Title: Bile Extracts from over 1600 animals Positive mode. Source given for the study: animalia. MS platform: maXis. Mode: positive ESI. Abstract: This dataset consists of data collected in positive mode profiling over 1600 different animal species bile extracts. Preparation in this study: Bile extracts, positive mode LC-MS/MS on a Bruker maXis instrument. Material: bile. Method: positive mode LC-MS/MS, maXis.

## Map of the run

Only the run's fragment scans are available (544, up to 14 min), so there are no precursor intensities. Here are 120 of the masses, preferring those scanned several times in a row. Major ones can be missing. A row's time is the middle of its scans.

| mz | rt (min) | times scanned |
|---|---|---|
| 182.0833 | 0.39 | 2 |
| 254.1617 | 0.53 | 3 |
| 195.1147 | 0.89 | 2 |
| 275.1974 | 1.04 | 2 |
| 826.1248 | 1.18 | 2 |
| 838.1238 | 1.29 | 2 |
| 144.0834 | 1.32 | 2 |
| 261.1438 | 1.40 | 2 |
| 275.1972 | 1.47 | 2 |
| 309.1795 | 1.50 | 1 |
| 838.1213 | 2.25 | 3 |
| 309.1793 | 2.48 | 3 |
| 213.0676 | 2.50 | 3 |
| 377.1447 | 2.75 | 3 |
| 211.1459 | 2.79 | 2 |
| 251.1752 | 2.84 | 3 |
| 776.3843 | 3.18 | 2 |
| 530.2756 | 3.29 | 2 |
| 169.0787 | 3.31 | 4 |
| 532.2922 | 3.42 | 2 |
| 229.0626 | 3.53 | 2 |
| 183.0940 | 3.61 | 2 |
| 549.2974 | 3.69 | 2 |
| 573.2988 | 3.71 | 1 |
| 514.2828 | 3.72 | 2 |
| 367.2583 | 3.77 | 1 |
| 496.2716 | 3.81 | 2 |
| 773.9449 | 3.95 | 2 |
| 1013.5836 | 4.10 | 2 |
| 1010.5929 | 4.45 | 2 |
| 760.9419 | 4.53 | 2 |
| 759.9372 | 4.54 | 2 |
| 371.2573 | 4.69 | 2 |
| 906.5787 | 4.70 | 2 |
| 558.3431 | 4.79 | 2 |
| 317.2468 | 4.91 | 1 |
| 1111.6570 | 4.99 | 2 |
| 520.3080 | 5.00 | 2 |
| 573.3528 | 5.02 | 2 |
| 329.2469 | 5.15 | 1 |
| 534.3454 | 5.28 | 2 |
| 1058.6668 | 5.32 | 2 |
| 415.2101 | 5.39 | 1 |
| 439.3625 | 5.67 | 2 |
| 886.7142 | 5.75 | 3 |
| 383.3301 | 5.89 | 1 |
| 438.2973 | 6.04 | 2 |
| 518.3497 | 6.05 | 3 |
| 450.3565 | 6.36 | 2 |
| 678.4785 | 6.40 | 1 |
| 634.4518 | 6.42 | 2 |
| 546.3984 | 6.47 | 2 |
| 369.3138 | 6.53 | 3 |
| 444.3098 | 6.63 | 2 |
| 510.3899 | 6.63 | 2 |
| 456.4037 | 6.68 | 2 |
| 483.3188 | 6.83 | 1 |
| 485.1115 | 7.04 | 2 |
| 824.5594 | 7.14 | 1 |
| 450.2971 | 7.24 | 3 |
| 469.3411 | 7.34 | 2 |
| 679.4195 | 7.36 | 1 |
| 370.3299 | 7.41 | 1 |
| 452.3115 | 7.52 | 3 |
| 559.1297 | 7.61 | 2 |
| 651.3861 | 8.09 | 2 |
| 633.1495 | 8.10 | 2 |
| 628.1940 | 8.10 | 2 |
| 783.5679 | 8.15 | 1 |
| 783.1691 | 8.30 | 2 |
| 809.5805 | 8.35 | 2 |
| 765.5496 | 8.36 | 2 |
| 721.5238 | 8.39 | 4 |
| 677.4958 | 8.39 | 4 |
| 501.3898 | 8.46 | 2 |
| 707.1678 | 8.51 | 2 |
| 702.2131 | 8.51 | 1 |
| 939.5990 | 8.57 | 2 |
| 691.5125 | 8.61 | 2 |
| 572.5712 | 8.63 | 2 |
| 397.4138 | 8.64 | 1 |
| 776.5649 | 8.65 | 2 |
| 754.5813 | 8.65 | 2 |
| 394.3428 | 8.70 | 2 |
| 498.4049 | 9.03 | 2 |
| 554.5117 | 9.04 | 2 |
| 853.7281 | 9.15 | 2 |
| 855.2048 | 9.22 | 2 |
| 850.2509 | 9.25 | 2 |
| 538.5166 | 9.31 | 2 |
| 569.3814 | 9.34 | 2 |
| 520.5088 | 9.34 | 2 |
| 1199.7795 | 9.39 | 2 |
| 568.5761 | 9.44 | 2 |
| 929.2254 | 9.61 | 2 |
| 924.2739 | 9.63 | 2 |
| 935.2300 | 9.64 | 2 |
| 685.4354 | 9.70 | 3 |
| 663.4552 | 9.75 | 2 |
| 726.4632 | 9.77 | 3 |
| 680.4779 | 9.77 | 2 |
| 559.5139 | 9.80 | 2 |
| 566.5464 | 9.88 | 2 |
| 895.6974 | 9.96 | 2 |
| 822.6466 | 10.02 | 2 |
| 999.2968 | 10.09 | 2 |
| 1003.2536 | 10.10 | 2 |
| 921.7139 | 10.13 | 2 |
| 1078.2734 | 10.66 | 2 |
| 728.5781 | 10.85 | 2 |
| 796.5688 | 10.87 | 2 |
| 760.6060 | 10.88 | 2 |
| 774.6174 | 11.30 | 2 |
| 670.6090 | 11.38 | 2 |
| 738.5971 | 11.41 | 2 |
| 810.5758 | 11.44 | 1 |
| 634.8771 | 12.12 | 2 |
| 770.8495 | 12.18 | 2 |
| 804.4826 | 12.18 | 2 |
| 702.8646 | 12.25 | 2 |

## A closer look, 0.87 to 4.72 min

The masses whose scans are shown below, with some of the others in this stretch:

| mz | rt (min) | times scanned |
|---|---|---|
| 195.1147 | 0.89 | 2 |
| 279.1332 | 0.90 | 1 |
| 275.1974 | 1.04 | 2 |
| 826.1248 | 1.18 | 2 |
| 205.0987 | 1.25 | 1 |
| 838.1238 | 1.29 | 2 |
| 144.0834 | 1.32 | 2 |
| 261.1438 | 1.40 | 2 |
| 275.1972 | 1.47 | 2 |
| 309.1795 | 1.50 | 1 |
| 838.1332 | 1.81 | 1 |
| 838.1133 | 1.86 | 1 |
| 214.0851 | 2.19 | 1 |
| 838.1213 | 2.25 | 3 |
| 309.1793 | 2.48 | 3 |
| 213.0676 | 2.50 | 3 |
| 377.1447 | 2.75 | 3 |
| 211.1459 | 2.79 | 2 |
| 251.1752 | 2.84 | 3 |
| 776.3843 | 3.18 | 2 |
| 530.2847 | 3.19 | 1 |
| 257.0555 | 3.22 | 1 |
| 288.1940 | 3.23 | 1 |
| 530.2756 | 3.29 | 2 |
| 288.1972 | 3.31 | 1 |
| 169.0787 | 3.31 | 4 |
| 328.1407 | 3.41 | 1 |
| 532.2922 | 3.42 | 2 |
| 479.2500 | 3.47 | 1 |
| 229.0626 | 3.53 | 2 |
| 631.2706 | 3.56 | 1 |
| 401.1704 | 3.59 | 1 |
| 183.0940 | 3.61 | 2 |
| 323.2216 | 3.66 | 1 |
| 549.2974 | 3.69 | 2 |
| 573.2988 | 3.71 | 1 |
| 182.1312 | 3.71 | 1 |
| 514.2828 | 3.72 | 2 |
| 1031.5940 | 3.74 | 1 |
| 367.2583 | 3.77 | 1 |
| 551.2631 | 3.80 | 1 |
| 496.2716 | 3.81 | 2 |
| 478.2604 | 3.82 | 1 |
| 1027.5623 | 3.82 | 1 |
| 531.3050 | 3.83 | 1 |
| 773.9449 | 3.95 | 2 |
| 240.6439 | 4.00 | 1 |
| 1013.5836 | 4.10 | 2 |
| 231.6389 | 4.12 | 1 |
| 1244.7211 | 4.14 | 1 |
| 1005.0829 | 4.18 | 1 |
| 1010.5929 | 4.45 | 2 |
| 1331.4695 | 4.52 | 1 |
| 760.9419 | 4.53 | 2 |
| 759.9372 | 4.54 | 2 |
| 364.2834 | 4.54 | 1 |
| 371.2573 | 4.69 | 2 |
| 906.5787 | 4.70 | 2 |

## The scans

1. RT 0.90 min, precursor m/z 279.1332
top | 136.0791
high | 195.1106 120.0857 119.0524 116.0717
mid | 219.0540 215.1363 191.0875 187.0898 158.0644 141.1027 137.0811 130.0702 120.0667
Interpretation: Ion formula C14H19N2O4+; adduct and structure open. This scan alone may not settle the call. Some main peaks are unassigned, so the spectrum may be mixed.

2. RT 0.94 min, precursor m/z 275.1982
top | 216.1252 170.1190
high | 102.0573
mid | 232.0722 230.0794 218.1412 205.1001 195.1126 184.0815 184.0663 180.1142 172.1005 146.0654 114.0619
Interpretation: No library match. Formula candidates: C13H27N2O4+, score 0.10. Losses from the precursor: C3H9N to 216.1252.

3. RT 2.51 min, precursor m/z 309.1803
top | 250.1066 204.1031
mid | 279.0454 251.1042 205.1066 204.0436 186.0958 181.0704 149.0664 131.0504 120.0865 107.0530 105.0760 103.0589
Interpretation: Best ion formula, uncertain: C16H25N2O4+.
Annotated peaks:
251.1042 C12H15N2O4+ (loss of C4H10)
250.1066 C13H16NO4+ (loss of C3H9N)
204.1031 C12H14NO2+
131.0504 C9H7O+

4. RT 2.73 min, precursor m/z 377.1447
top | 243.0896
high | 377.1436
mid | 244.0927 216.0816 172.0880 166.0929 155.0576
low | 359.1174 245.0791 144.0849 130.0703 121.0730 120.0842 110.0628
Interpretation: [M+H]+ of C17H20N4O6; best candidate, uncertain: Riboflavin, Cc1cc2nc3c(=O)[nH]c(=O)nc-3n(CC(O)C(O)C(O)CO)c2cc1C. Class: Pteridines and derivatives.
Structure candidates for C17H20N4O6 [M+H]+, most likely first:
Riboflavin, Cc1cc2nc3c(=O)[nH]c(=O)nc-3n(CC(O)C(O)C(O)CO)c2cc1C, p=0.58
Cc1ccc2c(nc3c(=O)[nH]c(=O)nc-3n2CC(O)C(O)C(O)CO)c1C, p=0.07
other, p=0.35
Annotated peaks:
377.1436 C17H21N4O6+ (precursor)
216.0816 C16H10N+
172.0880 C10H10N3+
155.0576 C5H7N4O2+

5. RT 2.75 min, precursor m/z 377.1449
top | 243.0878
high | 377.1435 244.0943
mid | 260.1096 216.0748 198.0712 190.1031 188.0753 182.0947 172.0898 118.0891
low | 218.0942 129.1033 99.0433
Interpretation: [M+H]+ of C17H20N4O6, probably Riboflavin, Cc1cc2nc3c(=O)[nH]c(=O)nc-3n(CC(O)C(O)C(O)CO)c2cc1C.
Structure candidates for C17H20N4O6 [M+H]+, most likely first:
Riboflavin, Cc1cc2nc3c(=O)[nH]c(=O)nc-3n(CC(O)C(O)C(O)CO)c2cc1C, p=0.77
Cc1cc2nc(-c3nnco3)c(=O)n(CC(O)C(O)C(O)CO)c2cc1C, p=0.07
Cc1cc2nc3[nH]c(=O)n(CC(O)C(O)C(O)CO)c(=O)c3nc2cc1C, p=0.05
other, p=0.11
Annotated peaks:
377.1435 C17H21N4O6+ (precursor)
244.0943 C9H14N3O5+
198.0712 C4H12N3O6+

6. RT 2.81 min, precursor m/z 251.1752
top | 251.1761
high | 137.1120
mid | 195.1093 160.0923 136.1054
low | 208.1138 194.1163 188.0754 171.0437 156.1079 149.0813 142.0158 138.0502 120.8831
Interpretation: Best ion formula, uncertain: C14H23N2O2+. This scan alone may not settle the call.

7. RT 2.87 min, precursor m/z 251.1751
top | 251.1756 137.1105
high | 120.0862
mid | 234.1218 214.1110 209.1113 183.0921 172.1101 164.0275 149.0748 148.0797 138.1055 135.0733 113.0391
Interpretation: Best ion formula, uncertain: C14H23N2O2+. This scan alone may not settle the call.

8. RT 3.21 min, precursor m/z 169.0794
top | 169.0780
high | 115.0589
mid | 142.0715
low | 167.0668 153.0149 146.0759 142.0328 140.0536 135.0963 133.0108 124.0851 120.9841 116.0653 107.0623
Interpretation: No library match. Formula candidates: C8H13N2S+, score 0.28.

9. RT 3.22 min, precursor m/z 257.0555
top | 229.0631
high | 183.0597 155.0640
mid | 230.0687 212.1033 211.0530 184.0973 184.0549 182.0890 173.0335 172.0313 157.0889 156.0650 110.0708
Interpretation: Best ion formula, uncertain: C13H9N2O4+.
Annotated peaks:
229.0631 C12H9N2O3+ (loss of CO)
211.0530 C12H7N2O2+ (loss of CH2O2)
173.0335 C9H5N2O2+ (loss of C4H4O2)

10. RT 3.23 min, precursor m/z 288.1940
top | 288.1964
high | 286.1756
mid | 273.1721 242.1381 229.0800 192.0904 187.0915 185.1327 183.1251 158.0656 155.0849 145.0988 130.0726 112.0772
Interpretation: Best ion formula, uncertain: C13H26N3O4+. This scan alone may not settle the call.

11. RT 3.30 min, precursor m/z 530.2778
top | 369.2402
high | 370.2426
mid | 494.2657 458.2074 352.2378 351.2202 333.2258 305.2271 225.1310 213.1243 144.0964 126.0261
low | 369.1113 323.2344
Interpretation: Best ion formula, uncertain: C26H44NO8S+.
Annotated peaks:
369.2402 C24H33O3+
352.2378 C16H34NO7+
225.1310 C13H21OS+

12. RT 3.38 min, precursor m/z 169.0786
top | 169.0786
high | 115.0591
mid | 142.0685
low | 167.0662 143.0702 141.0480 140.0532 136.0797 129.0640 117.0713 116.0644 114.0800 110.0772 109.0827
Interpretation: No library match. Formula candidates: C8H13N2S+, score 0.58. The first would be C8H12N2S as [M+H]+. Assuming C8H13N2S+: peaks explained: 142.0685 C7H12NS+, 141.0480 C6H9N2S+, 140.0532 C7H10NS+, 115.0591 C6H11S+. Losses from the precursor: HCN to 142.0685.

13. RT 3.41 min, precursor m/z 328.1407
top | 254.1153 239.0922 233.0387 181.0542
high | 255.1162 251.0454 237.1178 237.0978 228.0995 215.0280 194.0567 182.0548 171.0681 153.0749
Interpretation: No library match. No confident formula.

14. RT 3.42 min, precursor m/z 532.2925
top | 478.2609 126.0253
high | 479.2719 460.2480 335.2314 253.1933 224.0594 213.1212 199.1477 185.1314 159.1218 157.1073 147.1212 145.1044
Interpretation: Best ion formula, uncertain: C26H46NO8S+.
Structure candidates for C26H45NO8S [M+H]+, most likely first:
CC(CCC(=O)NCCS(=O)(=O)O)C1CCC2(O)C3C(O)CC4CC(O)CC(O)C4(C)C3CCC12C, p=0.23
CCC12CCC(O)CC1C(O)C(O)C1C3CCC(C(C)CCC(=O)NCCS(=O)(=O)O)C3C(O)CC12, p=0.10
CC(CCC(=O)NCCS(=O)(=O)O)C1CCC2C3C(O)CC4C(O)C(O)CCC4(C)C3CC(O)C12C, p=0.05
other, p=0.62
Annotated peaks:
479.2719 C23H43O8S+ (loss of C3H3N)
478.2609 C26H40NO5S+ (loss of 3 H2O)
460.2480 C26H38NO4S+
253.1933 C19H25+
224.0594 C7H14NO5S+
199.1477 C15H19+
185.1314 C14H17+
159.1218 C9H19S+
147.1212 C8H19S+
145.1044 C8H17S+

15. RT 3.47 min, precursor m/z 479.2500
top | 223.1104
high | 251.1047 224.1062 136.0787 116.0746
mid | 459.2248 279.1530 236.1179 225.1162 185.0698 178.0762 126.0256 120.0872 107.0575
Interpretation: Best ion formula, uncertain: C26H39O6S+. This ion alone may not settle the call.
Annotated peaks:
251.1047 C17H15O2+
225.1162 C9H21O4S+
223.1104 C16H15O+

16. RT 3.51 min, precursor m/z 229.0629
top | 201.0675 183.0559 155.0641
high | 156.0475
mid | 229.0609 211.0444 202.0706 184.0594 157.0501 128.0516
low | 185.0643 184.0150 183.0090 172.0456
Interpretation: Ion C12H9N2O3+, likely [M+H]+ of C12H8N2O3; structure open. This scan alone may not settle the call.
Structure candidates for C12H8N2O3 [M+H]+, most likely first:
6-Hydroxy-beta-carboline-1-carboxylic acid, O=C(O)c1nccc2c1[nH]c1ccc(O)cc12, p=0.06
1-hydroxy-9H-pyrido[3,4-b]indole-3-carboxylic acid, O=C(O)c1cc2c([nH]c3ccccc32)c(O)n1, p=0.05
other, p=0.89
Annotated peaks:
229.0609 C12H9N2O3+ (precursor)
201.0675 C11H9N2O2+ (loss of CO)
183.0559 C11H7N2O+ (loss of CH2O2)
128.0516 C9H6N+

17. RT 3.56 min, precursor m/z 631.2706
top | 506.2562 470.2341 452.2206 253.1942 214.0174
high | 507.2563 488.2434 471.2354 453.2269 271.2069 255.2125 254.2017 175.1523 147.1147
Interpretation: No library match. No confident formula.

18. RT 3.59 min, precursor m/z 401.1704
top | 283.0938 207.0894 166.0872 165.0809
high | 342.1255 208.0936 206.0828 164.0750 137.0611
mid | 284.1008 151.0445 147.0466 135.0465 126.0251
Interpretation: Best ion formula, uncertain: C21H25N2O6+.
Annotated peaks:
283.0938 C12H15N2O6+
206.0828 C11H12NO3+
166.0872 C9H12NO2+
137.0611 C8H9O2+

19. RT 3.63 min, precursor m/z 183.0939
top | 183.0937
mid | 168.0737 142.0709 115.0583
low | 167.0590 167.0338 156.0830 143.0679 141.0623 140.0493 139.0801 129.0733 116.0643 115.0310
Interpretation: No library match. No confident formula. Losses from the precursor: HCN to 156.0830, C5H8 to 115.0310.

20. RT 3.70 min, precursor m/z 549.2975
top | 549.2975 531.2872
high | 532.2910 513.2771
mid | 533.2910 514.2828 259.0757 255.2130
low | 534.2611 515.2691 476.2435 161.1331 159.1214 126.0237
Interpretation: Ion C30H42N2NaO6+, likely [M+Na]+ of C30H42N2O6; structure open.
Annotated peaks:
549.2975 C30H42N2NaO6+ (precursor)
531.2872 C30H40N2NaO5+ (loss of H2O)
255.2130 C19H27+

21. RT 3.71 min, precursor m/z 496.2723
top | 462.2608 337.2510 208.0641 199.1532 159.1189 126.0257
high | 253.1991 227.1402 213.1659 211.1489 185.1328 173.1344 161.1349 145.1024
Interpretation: Best ion formula, uncertain: C26H42NO6S+.
Annotated peaks:
337.2510 C24H33O+
253.1991 C16H29S+
211.1489 C16H19+
208.0641 C7H14NO4S+
199.1532 C12H23S+
185.1328 C14H17+
161.1349 C9H21S+
145.1024 C11H13+

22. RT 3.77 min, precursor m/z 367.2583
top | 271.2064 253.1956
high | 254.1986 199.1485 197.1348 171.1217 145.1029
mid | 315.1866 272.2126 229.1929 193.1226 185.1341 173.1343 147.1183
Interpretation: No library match. Formula candidates: C20H35N2O4+, score 0.52. The first would be C20H34N2O4 as [M+H]+. Assuming C20H35N2O4+: peaks explained: 271.2064 C19H27O+, 253.1956 C19H25+, 229.1929 C12H25N2O2+, 199.1485 C15H19+, 197.1348 C15H17+, 193.1226 C12H17O2+, 185.1341 C14H17+, 173.1343 C13H17+, 147.1183 C11H15+, 145.1029 C11H13+.

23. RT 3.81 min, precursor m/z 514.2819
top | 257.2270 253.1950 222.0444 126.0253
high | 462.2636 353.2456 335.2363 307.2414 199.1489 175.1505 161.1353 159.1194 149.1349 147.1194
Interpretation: Ion C26H44NO7S+, likely [M+H]+ of C26H43NO7S; structure open. Class: Steroids and steroid derivatives. This scan alone may not settle the call.
Structure candidates for C26H43NO7S [M+H]+, most likely first:
CC(=CCC(=O)NCCS(=O)(=O)O)C1CCC2C3C(O)C(O)C4CC(O)CCC4(C)C3CCC12C (in silico), p=0.15
CC(=CCC(=O)NCCS(=O)(=O)O)C1CCC2C3C(O)CC4CC(O)CCC4(C)C3CC(O)C12C (in silico), p=0.04
other, p=0.81
Annotated peaks:
353.2456 C24H33O2+
335.2363 C24H31O+
307.2414 C23H31+
257.2270 C19H29+
253.1950 C19H25+
222.0444 C7H12NO5S+
199.1489 C15H19+
161.1353 C9H21S+
159.1194 C9H19S+
147.1194 C8H19S+

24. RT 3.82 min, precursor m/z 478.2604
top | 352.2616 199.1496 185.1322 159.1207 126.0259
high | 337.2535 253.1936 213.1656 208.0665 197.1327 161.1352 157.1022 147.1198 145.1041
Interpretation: Tentatively CC(CCC(=O)NCCS(=O)(=O)O)C1CCC2C3C(O)CC4CC(=O)CCC4(C)C3CC(O)C12C or a related isomer (C26H43NO7S, [M+H-2H2O]+).
Annotated peaks:
253.1936 C19H25+
208.0665 C7H14NO4S+
199.1496 C15H19+
197.1327 C15H17+
185.1322 C14H17+
161.1352 C9H21S+
159.1207 C9H19S+
157.1022 C12H13+
147.1198 C8H19S+
145.1041 C8H17S+

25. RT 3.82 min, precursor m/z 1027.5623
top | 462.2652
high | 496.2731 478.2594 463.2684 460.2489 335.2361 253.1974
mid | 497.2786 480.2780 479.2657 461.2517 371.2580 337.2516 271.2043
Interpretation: Comes out with scan 24, and the two masses fit one molecule, C26H43NO7S, as [M+H-2H2O]+ there and [2M+H]+ here. Going by this scan only: [2M+H]+ of C26H43NO7S; best candidate, uncertain: 7-oxo-taurodeoxycholate, CC(CCC(=O)NCCS(=O)(=O)O)C1CCC2C3C(=O)CC4CC(O)CCC4(C)C3CC(O)C12C. This ion alone may not settle the call.

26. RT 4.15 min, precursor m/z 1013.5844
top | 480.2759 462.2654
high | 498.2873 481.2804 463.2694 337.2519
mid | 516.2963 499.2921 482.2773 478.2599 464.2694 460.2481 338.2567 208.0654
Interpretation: Best ion formula, uncertain: C52H89N2O13S2+. This ion alone may not settle the call.
Annotated peaks:
208.0654 C7H14NO4S+

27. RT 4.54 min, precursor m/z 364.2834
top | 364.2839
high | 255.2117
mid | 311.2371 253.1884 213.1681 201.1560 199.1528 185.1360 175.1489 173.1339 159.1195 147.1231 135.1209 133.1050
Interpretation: Ion formula C22H38NO3+; adduct and structure open.

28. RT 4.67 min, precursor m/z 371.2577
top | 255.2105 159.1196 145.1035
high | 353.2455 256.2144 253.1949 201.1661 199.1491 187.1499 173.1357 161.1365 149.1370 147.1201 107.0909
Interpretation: Tentatively 3-Dehydrocholic acid, CC(CCC(=O)O)C1CCC2C3C(O)CC4CC(=O)CCC4(C)C3CC(O)C12C or a related isomer (C24H38O5, [M+H-2H2O]+). This scan alone may not settle the call.
Structure candidates for C24H38O5 [M+H-2H2O]+, most likely first:
3-Dehydrocholic acid, CC(CCC(=O)O)C1CCC2C3C(O)CC4CC(=O)CCC4(C)C3CC(O)C12C, p=0.18
other, p=0.82
Annotated peaks:
353.2455 C24H33O2+ (loss of H2O)
255.2105 C19H27+
253.1949 C19H25+
201.1661 C15H21+
199.1491 C15H19+
187.1499 C14H19+
145.1035 C11H13+

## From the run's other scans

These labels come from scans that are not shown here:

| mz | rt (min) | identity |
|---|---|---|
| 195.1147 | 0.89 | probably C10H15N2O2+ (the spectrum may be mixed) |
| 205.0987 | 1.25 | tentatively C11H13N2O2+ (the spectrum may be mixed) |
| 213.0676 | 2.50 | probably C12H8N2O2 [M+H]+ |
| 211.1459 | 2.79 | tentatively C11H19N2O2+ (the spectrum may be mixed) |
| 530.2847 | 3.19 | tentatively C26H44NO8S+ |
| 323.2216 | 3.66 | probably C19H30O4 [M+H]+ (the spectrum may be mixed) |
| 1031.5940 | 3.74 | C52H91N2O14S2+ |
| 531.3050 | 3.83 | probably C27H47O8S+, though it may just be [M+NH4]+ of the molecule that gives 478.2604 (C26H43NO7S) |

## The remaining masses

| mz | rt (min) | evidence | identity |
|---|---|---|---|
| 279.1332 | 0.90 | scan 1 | probably C14H19N2O4+ (the spectrum may be mixed) |
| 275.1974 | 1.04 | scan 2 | not assigned |
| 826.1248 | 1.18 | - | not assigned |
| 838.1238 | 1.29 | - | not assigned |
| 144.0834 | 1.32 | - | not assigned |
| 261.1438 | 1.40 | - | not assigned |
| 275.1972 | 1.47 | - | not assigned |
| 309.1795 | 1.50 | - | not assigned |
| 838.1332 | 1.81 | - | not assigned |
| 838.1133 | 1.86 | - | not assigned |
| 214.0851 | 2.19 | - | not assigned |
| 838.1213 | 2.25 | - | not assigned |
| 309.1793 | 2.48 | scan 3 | tentatively C16H25N2O4+ |
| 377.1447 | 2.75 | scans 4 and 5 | likely Riboflavin, C17H20N4O6 [M+H]+ |
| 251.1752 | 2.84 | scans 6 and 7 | tentatively C14H23N2O2+ |
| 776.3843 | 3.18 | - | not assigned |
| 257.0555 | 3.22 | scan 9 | tentatively C13H9N2O4+ |
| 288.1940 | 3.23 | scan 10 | tentatively C13H26N3O4+ |
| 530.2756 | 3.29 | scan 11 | tentatively C26H44NO8S+ |
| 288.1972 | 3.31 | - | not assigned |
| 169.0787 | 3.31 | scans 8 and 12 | not assigned |
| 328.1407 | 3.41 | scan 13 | not assigned |
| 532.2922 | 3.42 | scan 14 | tentatively C26H46NO8S+ |
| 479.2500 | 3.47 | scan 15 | tentatively C26H39O6S+ |
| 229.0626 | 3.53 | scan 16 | probably C12H8N2O3 [M+H]+ |
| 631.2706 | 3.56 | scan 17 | not assigned |
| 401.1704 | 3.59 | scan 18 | tentatively C21H25N2O6+ |
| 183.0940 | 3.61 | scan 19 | not assigned |
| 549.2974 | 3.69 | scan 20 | probably C30H42N2O6 [M+Na]+ |
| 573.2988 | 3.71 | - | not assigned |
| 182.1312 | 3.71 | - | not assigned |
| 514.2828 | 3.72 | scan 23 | probably C26H43NO7S [M+H]+ |
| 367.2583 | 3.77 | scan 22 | not assigned |
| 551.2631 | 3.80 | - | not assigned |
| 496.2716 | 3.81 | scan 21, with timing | probably [M+H-H2O]+ of the molecule that gives 478.2604 (C26H43NO7S) |
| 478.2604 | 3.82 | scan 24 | tentatively CC(CCC(=O)NCCS(=O)(=O)O)C1CCC2C3C(O)CC4CC(=O)CCC4(C)C3CC(O)C12C or an isomer, C26H43NO7S [M+H-2H2O]+ |
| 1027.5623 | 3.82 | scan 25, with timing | tentatively 7-oxo-taurodeoxycholate, C26H43NO7S [2M+H]+, though it may just be [2M+H]+ of the molecule that gives 478.2604 (C26H43NO7S) |
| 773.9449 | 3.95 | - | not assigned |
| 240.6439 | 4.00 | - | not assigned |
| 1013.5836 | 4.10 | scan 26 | tentatively C52H89N2O13S2+ |
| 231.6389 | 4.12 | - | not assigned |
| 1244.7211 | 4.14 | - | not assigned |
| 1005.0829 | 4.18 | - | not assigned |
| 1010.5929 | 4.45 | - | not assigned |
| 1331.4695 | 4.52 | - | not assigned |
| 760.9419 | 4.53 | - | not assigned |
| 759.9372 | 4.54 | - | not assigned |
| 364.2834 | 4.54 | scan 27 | probably C22H38NO3+ |
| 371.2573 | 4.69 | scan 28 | tentatively 3-Dehydrocholic acid or an isomer, C24H38O5 [M+H-2H2O]+ |
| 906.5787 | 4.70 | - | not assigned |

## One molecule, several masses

- At 3.82 min, 2 masses probably come from one molecule, tentatively CC(CCC(=O)NCCS(=O)(=O)O)C1CCC2C3C(O)CC4CC(=O)CCC4(C)C3CC(O)C12C or an isomer (C26H43NO7S): 478.2604 [M+H-2H2O]+ and 496.2716 [M+H-H2O]+.